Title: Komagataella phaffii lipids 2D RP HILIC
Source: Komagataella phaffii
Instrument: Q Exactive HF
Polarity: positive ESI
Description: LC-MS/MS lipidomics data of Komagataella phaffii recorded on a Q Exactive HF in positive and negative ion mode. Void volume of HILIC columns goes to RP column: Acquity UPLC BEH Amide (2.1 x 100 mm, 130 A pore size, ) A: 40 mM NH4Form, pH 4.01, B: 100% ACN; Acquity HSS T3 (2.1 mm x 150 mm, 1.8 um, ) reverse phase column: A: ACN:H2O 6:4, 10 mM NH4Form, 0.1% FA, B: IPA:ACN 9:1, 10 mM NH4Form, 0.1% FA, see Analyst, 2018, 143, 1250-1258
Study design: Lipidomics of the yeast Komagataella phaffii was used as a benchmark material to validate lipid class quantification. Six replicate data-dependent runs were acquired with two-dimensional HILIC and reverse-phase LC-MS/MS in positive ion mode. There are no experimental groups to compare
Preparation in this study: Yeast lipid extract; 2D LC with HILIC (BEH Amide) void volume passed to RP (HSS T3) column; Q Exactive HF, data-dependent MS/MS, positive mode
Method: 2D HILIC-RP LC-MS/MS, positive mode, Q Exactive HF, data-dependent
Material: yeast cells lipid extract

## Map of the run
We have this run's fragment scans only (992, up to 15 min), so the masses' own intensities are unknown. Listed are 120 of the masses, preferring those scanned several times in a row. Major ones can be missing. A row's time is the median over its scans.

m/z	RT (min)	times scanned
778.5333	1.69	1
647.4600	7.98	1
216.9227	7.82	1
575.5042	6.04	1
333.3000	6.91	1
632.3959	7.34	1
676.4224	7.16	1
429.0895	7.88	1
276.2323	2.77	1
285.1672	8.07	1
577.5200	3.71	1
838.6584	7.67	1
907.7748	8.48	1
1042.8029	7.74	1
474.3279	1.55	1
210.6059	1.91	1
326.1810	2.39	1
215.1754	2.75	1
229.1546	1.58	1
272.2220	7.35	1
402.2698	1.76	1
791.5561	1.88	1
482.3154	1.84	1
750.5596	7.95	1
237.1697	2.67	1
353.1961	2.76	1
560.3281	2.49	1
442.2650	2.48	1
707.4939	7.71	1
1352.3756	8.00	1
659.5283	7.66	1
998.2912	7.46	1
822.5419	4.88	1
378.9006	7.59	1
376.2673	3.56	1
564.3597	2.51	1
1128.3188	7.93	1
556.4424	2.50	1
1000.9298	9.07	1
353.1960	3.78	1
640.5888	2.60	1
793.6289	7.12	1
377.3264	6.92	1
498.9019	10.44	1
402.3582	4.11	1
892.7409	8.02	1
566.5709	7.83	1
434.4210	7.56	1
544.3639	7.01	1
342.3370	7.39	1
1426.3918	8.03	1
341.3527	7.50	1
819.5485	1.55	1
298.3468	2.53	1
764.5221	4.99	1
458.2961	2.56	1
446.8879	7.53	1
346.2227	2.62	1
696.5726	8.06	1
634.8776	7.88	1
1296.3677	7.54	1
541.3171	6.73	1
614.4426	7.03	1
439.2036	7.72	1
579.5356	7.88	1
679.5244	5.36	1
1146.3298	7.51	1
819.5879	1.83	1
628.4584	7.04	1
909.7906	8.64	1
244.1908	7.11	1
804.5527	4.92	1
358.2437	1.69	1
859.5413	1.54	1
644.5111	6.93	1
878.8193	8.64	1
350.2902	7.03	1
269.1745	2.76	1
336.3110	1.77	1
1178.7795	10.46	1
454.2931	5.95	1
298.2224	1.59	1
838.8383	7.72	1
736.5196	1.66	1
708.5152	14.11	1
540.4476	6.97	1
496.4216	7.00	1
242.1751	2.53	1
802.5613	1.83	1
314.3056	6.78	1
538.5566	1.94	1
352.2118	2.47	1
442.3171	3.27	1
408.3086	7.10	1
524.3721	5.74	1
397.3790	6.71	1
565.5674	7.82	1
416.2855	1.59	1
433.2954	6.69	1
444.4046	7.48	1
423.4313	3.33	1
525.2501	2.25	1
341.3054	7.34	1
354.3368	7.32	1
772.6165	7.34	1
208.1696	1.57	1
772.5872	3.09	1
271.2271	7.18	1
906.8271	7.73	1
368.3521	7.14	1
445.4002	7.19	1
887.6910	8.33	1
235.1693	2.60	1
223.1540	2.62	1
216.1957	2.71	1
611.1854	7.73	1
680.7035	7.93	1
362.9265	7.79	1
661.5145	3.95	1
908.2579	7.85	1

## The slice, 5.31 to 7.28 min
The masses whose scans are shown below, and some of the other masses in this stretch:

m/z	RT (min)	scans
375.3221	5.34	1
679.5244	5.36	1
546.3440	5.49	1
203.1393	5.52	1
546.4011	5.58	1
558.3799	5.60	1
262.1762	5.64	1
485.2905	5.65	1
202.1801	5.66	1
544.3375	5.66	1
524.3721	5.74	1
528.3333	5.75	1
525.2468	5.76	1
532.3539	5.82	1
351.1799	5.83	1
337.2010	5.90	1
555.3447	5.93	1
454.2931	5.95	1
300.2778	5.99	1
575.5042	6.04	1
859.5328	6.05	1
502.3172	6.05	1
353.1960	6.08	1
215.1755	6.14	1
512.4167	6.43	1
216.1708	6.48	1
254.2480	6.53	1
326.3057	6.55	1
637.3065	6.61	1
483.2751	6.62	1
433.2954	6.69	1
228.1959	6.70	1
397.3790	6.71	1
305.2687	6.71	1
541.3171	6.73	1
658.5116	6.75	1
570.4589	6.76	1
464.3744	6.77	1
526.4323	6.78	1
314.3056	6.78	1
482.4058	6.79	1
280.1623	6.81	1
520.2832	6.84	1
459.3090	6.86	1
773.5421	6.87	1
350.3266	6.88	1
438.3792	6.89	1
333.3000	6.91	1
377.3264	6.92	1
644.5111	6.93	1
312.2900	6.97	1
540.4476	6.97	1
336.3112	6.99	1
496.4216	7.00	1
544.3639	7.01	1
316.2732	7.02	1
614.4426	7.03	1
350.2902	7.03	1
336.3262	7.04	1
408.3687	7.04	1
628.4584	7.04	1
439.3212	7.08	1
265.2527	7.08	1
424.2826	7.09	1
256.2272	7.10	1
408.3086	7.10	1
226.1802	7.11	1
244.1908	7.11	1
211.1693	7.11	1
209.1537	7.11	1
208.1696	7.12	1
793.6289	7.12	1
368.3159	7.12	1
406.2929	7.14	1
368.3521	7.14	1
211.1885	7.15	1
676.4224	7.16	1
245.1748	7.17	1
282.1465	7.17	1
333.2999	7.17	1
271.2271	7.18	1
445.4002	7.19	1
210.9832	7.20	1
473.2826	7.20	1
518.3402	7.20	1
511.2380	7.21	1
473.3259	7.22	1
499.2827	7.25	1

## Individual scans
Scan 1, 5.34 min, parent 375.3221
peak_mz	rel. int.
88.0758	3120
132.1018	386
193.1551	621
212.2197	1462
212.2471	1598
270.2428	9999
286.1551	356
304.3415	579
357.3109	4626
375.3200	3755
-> Assigned product ions: 357.3109 C20H41N2O3+, 270.2428 C16H32NO2+, 193.1551 C8H21N2O3+, 88.0758 C4H10NO+. C20H43N2O4+; most likely C20H42N2O4 as [M+H]+. No structure assigned. Estimated probability 0.97. Likely class: Fatty Acyls.
Structure candidates for C20H42N2O4 [M+H]+, most likely first:
CCCCCCCCCCCC(=O)N(CCO)CCN(CCO)CCO: 0.48
none of these: 0.52

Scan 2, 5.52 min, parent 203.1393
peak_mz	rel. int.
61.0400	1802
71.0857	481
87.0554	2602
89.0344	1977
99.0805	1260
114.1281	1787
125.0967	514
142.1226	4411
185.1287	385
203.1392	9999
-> Ion formula C9H19N2O3+; adduct and structure open. Estimated probability 1.00.

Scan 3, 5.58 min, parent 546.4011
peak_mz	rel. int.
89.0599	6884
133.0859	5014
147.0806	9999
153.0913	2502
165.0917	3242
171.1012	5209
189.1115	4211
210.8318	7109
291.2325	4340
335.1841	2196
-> C29H56NO8+; most likely C29H52O8 as [M+NH4]+. No structure assigned. Estimated probability 0.77. Likely class: Phenol ethers.
Structure candidates for C29H52O8 [M+NH4]+, most likely first:
CCCCCCCCCc1ccc(OCCOCCOCCOCCOCCOCCOCCO)cc1: 0.44
CC(C)CCCCCCc1ccc(OCCOCCOCCOCCOCCOCCOCCO)cc1: 0.06
none of these: 0.50

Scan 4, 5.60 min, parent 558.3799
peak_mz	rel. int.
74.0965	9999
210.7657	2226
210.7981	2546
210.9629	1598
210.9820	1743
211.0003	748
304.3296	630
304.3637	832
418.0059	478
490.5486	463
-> Tentative composition C33H52NO6+. Estimated probability 0.59.

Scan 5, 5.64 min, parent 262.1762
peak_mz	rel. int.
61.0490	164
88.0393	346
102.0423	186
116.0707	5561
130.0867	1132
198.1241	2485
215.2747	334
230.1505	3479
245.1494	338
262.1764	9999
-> Tentative composition C11H24N3O4+. Estimated probability 0.88. Likely class: Carboxylic acids and derivatives.

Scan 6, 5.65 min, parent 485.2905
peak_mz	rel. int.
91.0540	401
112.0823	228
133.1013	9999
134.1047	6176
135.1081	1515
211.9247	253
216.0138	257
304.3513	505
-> Tentatively CCCc1ccc(C2OC(C(O)CO)C3OC(c4ccc(CCC)cc4)OC(CCC)C3O2)cc1 or a related isomer (C29H40O6, [M+H]+). Another ion of the same compound would help confirm this. Estimated probability 0.52.

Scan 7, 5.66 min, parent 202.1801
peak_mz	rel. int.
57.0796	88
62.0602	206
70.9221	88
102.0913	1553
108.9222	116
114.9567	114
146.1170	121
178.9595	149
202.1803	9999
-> Fragments: 146.1170 C7H16NO2+, 102.0913 C5H12NO+, 62.0602 C2H8NO+. Likely 4-Hydroxy-1-(2-hydroxyethyl)-2,2,6,6-tetramethylpiperidine, CC1(C)CC(O)CC(C)(C)N1CCO (C11H23NO2, [M+H]+). Estimated probability 0.76. Likely class: Piperidines.
Structure candidates for C11H23NO2 [M+H]+, most likely first:
4-Hydroxy-1-(2-hydroxyethyl)-2,2,6,6-tetramethylpiperidine, CC1(C)CC(O)CC(C)(C)N1CCO: 0.76
1-(2-hydroxyethyl)-2,2,5,6-tetramethylpiperidin-4-ol, CC1C(O)CC(C)(C)N(CCO)C1C: 0.04
1-(2-hydroxyethyl)-2,2,5,5-tetramethylpiperidin-4-ol, CC1(C)CN(CCO)C(C)(C)CC1O: 0.04
none of these: 0.16

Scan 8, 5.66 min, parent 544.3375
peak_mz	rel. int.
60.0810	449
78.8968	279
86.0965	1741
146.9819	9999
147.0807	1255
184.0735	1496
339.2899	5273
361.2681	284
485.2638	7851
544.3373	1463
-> Assigned product ions: 485.2638 C23H43NaO7P+, 339.2899 C21H39O3+, 147.0807 C10H11O+, 146.9819 C2H5NaO4P+, 86.0965 C5H12N+, 60.0810 C3H10N+. C26H52NNaO7P+; most likely C26H52NO7P as [M+Na]+. No structure assigned. Estimated probability 0.98.

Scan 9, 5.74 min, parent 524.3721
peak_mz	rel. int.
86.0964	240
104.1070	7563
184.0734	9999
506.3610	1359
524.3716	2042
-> LPC 18:0, C26H54NO7P, [M+H]+; lysophosphatidylcholine by its class-specific fragments.

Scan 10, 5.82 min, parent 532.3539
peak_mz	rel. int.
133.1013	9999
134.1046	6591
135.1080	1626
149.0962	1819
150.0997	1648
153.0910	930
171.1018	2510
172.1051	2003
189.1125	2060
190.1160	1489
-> Tentative composition C31H48NO6+. What was isolated is the M+2 isotope of that ion. Estimated probability 0.64.

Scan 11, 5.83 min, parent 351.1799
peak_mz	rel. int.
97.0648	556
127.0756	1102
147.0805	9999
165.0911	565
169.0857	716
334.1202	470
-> Ion formula C19H27O6+; adduct and structure open. Estimated probability 0.99.

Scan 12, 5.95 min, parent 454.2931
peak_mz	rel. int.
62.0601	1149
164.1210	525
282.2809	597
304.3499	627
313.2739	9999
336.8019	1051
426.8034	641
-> LPE 16:0, C21H44NO7P, [M+H]+; lysophosphatidylethanolamine by its class-specific fragments.

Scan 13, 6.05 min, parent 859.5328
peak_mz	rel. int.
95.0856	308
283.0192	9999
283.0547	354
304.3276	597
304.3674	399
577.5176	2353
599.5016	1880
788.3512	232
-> C43H81NaO13P+; most likely C43H81O13P as [M+Na]+. No structure assigned. Estimated probability 0.93. Likely class: Glycerophospholipids.

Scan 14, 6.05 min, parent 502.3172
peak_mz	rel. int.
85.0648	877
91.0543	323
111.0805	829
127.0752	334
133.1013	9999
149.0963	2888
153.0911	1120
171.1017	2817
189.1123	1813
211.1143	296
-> Fragment formulas: 189.1123 C9H17O4+, 171.1017 C9H15O3+, 149.0963 C10H13O+, 133.1013 C10H13+. Level 3: C29H40O6 | [M+NH4]+ | CCCc1ccc(C2OC(C(O)CO)C3OC(c4ccc(CCC)cc4)OC(CCC)C3O2)cc1 or isomer. Class: Benzenoids / Benzene and substituted derivatives.

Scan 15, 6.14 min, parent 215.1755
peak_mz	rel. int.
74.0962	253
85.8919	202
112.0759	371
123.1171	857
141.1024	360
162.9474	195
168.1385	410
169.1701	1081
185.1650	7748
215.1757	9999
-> C11H23N2O2+; most likely C11H22N2O2 as [M+H]+. No structure assigned. Estimated probability 0.88.
Structure candidates for C11H22N2O2 [M+H]+, most likely first:
CC1(C)CC(NC=O)CC(C)(C)N1CO (in silico): 0.14
N-(1-methoxy-2,2,6,6-tetramethylpiperidin-4-yl)formamide, CON1C(C)(C)CC(NC=O)CC1(C)C: 0.03
none of these: 0.83

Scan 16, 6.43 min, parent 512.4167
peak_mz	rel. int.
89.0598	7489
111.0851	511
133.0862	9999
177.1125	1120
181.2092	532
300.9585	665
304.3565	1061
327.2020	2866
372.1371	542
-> C26H58NO8+; most likely C26H54O8 as [M+NH4]+. No structure assigned. Estimated probability 0.95. Likely class: Organooxygen compounds.

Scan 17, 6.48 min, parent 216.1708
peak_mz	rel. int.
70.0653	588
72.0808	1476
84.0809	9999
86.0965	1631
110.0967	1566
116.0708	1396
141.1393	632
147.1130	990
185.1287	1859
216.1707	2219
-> Peaks explained: 185.1287 C9H17N2O2+, 116.0708 C5H10NO2+, 110.0967 C7H12N+, 86.0965 C5H12N+, 84.0809 C5H10N+, 72.0808 C4H10N+. C10H22N3O2+; most likely C10H21N3O2 as [M+H]+. No structure assigned. Estimated probability 0.86.

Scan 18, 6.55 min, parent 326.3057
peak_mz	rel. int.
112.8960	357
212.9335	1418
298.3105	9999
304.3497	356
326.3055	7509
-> Ion formula C20H40NO2+; adduct and structure open. Estimated probability 0.99.

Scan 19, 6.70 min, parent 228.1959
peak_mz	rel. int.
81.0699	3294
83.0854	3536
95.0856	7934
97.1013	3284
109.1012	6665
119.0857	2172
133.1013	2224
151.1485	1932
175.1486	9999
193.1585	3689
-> Ion formula C13H26NO2+; adduct and structure open. Estimated probability 1.00.

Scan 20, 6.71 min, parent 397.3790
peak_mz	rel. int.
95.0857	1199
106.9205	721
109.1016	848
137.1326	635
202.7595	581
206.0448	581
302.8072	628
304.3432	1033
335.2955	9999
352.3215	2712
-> Precursor loses C2H7N to 352.3215. By mass alone: 137.1326 C10H17+, 109.1016 C8H13+, 95.0857 C7H11+.

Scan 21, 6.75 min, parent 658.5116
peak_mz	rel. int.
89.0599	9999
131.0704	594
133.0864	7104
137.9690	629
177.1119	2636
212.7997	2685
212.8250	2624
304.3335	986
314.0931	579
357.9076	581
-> C33H72NO11+; most likely C33H68O11 as [M+NH4]+. No structure assigned. Estimated probability 0.90. Likely class: Organooxygen compounds.

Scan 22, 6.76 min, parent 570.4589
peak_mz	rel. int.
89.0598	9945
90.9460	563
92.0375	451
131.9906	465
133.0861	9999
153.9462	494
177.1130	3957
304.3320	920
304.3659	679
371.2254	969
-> Peaks explained: 177.1130 C8H17O4+, 133.0861 C6H13O3+, 89.0598 C4H9O2+. C29H64NO9+; most likely C29H60O9 as [M+NH4]+. No structure assigned. Estimated probability 0.94. Likely class: Organooxygen compounds.
Structure candidates for C29H60O9 [M+NH4]+, most likely first:
CCCCCCCCCCCC(C)OCCOCCOCCOCCOCCOCCOCCOCCO: 0.26
CCCCCCCCCCCCCOCCOCCOCCOCCOCCOCCOCCOCCO: 0.14
CCCCCCCCCCC(CC)OCCOCCOCCOCCOCCOCCOCCOCCO (in silico): 0.04
CCCCCCC(CCCCCC)OCCOCCOCCOCCOCCOCCOCCOCCO (in silico): 0.03
none of these: 0.53

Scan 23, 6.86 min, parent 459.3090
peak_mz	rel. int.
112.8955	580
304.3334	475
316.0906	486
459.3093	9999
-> Tentative composition C23H48KO6+. Another ion of the same compound would help confirm this.

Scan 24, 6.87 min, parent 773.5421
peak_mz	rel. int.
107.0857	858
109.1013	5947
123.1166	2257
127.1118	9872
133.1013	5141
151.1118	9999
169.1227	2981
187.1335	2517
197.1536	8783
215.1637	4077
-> By mass alone: 169.1227 C10H17O2+, 133.1013 C10H13+, 123.1166 C9H15+, 109.1013 C8H13+, 107.0857 C8H11+.

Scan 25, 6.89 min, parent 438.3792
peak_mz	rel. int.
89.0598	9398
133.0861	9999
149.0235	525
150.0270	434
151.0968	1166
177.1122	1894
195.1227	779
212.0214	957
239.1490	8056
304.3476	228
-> Fragments: 239.1490 C10H23O6+, 151.0968 C6H15O4+. C23H52NO6+; most likely C23H48O6 as [M+NH4]+. No structure assigned. Estimated probability 0.89. Likely class: Organooxygen compounds.
Structure candidates for C23H48O6 [M+NH4]+, most likely first:
2-[2-[2-[2-(2-tridecoxyethoxy)ethoxy]ethoxy]ethoxy]ethanol, CCCCCCCCCCCCCOCCOCCOCCOCCOCCO: 0.13
CCCCCCCCCCCC(C)OCCOCCOCCOCCOCCO (in silico): 0.08
CCCCCCCC(CCCCC)OCCOCCOCCOCCOCCO: 0.03
none of these: 0.76

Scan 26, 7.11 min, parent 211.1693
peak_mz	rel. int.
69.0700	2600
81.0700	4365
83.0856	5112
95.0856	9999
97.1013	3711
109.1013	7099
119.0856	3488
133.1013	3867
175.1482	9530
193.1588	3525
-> Fragment formulas: 175.1482 C13H19+, 95.0856 C7H11+. Ion formula C13H23O2+; adduct and structure open. Estimated probability 1.00.

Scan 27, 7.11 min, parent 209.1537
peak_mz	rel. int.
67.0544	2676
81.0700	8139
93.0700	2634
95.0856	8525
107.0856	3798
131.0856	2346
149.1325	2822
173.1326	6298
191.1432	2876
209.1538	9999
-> Ion formula C13H21O2+; adduct and structure open. Estimated probability 1.00.

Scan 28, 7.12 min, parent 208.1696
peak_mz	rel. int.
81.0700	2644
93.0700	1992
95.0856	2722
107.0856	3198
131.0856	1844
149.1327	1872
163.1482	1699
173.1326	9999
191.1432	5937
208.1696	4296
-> Fragments: 191.1432 C13H19O+, 173.1326 C13H17+. Ion formula C13H22NO+; adduct and structure open. Estimated probability 0.99.

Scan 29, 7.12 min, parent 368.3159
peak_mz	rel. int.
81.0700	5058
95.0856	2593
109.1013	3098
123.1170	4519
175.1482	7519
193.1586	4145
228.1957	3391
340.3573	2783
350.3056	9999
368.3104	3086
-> Ion formula C22H42NO3+; adduct and structure open. Estimated probability 0.98.

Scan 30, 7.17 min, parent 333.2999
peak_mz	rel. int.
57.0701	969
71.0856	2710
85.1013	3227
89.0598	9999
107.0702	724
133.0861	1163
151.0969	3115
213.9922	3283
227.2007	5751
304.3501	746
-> C19H41O4+; most likely C19H40O4 as [M+H]+. No structure assigned. Estimated probability 0.93. Likely class: Organooxygen compounds.
Structure candidates for C19H40O4 [M+H]+, most likely first:
2-[2-(2-tridecoxyethoxy)ethoxy]ethanol, CCCCCCCCCCCCCOCCOCCOCCO: 0.48
2-[2-[2-(11-methyldodecoxy)ethoxy]ethoxy]ethanol, CC(C)CCCCCCCCCCOCCOCCOCCO: 0.04
none of these: 0.48

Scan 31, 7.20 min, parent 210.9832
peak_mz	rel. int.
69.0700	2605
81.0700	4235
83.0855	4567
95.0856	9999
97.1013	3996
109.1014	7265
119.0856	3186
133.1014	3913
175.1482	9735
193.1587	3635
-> No annotation.

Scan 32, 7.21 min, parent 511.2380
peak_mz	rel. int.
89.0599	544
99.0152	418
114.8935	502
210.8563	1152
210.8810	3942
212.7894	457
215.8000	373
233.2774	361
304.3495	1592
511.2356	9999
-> Tentative composition C28H41KO4P+. Another ion of the same compound would help confirm this.

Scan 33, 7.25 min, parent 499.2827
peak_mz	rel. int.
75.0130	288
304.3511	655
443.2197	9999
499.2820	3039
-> Teludipine, CCOC(=O)C1=C(C)NC(CN(C)C)=C(C(=O)OCC)C1c1ccccc1C=CC(=O)OC(C)(C)C; C28H38N2O6, [M+H]+. No standard was run. Estimated probability 0.90.
Structure candidates for C28H38N2O6 [M+H]+, most likely first:
Teludipine, CCOC(=O)C1=C(C)NC(CN(C)C)=C(C(=O)OCC)C1c1ccccc1C=CC(=O)OC(C)(C)C: 0.90
none of these: 0.10

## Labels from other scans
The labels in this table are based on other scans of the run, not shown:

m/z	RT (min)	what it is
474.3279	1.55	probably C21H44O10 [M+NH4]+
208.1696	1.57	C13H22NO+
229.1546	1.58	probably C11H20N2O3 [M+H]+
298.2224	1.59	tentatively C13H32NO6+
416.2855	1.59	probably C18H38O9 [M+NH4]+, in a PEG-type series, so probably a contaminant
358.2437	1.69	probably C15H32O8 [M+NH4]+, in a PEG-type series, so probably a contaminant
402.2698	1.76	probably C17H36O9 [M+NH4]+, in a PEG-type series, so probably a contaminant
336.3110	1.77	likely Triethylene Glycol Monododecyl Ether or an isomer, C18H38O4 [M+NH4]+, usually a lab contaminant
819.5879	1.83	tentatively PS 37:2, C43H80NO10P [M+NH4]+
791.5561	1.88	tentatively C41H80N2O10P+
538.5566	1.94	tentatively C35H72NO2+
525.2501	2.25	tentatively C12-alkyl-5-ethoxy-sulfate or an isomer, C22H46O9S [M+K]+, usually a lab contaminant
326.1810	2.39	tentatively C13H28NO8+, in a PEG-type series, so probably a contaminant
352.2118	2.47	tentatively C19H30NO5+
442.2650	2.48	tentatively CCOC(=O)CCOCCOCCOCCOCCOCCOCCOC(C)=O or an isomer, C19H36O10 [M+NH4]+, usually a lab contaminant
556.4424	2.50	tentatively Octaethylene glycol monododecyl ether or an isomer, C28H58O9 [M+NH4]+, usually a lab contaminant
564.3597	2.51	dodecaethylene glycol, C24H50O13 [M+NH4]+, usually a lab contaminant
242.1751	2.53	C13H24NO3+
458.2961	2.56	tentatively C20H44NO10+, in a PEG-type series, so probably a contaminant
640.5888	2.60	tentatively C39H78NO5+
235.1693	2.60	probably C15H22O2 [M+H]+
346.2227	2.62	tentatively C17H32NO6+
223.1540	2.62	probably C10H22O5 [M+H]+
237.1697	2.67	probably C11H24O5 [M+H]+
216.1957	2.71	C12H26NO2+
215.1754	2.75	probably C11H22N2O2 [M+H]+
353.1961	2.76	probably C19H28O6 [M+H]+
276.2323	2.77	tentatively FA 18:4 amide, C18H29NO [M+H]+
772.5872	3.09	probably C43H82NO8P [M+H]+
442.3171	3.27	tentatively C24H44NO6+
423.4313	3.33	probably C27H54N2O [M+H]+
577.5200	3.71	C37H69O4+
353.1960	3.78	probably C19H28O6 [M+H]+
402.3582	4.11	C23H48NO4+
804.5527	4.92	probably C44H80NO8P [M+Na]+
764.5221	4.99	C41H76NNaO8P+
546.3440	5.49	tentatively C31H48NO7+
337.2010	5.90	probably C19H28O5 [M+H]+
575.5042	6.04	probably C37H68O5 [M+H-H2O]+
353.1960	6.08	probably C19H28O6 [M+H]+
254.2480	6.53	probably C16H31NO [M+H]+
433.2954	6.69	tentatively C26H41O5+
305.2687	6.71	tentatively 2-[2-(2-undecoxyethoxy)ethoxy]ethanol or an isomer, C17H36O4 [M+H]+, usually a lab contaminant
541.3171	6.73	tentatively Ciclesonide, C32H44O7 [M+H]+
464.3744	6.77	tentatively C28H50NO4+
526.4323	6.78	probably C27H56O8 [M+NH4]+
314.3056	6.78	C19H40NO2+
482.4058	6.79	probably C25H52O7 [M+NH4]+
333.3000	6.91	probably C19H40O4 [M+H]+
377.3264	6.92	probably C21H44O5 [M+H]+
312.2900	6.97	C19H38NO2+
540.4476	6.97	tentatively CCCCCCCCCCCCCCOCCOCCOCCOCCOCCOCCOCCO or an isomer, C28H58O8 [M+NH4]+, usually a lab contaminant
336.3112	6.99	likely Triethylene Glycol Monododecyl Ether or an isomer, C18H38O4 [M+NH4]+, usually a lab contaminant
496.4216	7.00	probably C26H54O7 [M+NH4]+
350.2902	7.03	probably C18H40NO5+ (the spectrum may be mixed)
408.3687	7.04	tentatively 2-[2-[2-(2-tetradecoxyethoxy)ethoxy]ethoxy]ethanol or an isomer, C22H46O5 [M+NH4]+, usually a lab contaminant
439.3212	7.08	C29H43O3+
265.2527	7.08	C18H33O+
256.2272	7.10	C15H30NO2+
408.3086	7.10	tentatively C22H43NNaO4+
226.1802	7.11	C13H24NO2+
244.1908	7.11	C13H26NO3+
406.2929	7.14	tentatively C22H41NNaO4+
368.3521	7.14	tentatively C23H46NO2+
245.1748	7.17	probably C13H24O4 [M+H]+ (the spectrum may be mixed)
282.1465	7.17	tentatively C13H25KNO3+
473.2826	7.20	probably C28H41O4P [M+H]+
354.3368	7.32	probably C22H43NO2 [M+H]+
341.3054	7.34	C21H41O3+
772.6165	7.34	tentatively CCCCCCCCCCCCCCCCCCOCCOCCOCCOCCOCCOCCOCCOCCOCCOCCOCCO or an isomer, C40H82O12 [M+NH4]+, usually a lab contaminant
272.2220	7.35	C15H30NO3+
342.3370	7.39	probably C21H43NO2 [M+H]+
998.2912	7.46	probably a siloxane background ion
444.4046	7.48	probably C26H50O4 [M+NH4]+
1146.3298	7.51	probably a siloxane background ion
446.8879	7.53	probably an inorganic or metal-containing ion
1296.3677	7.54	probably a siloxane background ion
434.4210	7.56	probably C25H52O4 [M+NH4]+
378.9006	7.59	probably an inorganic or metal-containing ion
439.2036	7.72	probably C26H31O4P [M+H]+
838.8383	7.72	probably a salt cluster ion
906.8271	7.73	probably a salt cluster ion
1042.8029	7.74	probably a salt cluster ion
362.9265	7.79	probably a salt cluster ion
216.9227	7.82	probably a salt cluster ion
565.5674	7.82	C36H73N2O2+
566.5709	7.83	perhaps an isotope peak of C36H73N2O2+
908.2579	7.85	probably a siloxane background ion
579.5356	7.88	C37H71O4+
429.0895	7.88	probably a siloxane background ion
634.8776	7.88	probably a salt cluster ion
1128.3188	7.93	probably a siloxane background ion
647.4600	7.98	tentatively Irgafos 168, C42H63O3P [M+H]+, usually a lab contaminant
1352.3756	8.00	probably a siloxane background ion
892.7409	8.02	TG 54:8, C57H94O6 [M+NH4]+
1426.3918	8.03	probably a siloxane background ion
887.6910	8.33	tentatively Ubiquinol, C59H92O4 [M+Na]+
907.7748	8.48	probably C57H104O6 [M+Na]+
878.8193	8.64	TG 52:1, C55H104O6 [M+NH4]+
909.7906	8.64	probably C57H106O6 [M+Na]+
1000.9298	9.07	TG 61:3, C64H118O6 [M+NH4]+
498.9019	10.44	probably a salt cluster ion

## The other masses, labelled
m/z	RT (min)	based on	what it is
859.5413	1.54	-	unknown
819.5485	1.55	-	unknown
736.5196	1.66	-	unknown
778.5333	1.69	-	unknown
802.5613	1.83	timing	probably [M+H]+ of the molecule that gives 819.5879 (tentatively PS 37:2)
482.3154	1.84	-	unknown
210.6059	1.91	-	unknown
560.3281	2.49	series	probably a PEG-type polymer or detergent, one of a series 44.026 Da apart in neutral mass
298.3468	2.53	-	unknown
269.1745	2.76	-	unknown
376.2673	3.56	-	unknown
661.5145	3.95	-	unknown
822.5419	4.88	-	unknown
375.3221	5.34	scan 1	probably C20H42N2O4 [M+H]+
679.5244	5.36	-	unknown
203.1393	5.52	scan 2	C9H19N2O3+
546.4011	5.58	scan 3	probably C29H52O8 [M+NH4]+
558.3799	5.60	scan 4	tentatively C33H52NO6+
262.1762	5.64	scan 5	tentatively C11H24N3O4+
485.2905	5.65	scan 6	tentatively CCCc1ccc(C2OC(C(O)CO)C3OC(c4ccc(CCC)cc4)OC(CCC)C3O2)cc1 or an isomer, C29H40O6 [M+H]+
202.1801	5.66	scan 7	likely 4-Hydroxy-1-(2-hydroxyethyl)-2,2,6,6-tetramethylpiperidine, C11H23NO2 [M+H]+, usually a lab contaminant
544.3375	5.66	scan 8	probably C26H52NO7P [M+Na]+
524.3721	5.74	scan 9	LPC 18:0, C26H54NO7P [M+H]+
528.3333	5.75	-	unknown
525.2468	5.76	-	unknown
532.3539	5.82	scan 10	perhaps an isotope peak of C31H48NO6+
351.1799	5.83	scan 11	C19H27O6+
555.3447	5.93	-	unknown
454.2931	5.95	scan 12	LPE 16:0, C21H44NO7P [M+H]+
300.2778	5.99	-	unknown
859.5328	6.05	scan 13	probably C43H81O13P [M+Na]+
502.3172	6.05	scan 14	tentatively CCCc1ccc(C2OC(C(O)CO)C3OC(c4ccc(CCC)cc4)OC(CCC)C3O2)cc1 or an isomer, C29H40O6 [M+NH4]+
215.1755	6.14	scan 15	probably C11H22N2O2 [M+H]+
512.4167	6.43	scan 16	probably C26H54O8 [M+NH4]+
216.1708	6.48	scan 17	probably C10H21N3O2 [M+H]+
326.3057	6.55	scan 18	C20H40NO2+
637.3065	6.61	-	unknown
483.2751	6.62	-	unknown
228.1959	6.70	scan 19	C13H26NO2+
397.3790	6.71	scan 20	unknown
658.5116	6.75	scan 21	probably C33H68O11 [M+NH4]+
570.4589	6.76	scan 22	probably C29H60O9 [M+NH4]+
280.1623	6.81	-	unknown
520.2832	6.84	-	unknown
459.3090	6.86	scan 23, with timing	probably [M+K]+ of the molecule that gives 438.3792 (C23H48O6)
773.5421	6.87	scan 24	unknown
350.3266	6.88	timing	probably [M+NH4]+ of the molecule that gives 333.3000 (C19H40O4)
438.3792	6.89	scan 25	probably C23H48O6 [M+NH4]+
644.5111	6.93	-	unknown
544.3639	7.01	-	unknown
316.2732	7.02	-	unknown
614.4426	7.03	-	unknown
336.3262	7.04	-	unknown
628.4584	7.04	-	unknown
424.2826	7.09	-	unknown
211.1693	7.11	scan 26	C13H23O2+
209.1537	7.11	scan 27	C13H21O2+
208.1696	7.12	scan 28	C13H22NO+
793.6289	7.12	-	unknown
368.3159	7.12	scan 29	C22H42NO3+
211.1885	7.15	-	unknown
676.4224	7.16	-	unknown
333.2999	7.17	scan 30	probably C19H40O4 [M+H]+
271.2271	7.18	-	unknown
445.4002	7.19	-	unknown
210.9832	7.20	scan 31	unknown
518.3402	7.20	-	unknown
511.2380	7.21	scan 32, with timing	probably [M+K]+ of the molecule that gives 473.2826 (C28H41O4P)
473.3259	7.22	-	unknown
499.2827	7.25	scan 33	Teludipine, C28H38N2O6 [M+H]+
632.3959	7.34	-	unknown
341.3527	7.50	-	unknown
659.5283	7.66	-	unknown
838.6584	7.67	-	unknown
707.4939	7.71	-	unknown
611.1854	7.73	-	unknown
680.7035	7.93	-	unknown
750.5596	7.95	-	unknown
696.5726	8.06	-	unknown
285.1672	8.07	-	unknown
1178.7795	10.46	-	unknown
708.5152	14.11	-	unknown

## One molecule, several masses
- At 1.83 min, 2 masses probably come from one molecule, tentatively PS 37:2 (C43H80NO10P): 819.5879 [M+NH4]+ and 802.5613 [M+H]+.
- At 6.89 min, 2 masses probably come from one molecule, C23H48O6: 438.3792 [M+NH4]+ and 459.3090 [M+K]+.
- At 6.91 min, 2 masses probably come from one molecule, C19H40O4: 333.3000 [M+H]+ and 350.3266 [M+NH4]+.
- At 7.20 min, 2 masses probably come from one molecule, C28H41O4P: 473.2826 [M+H]+ and 511.2380 [M+K]+.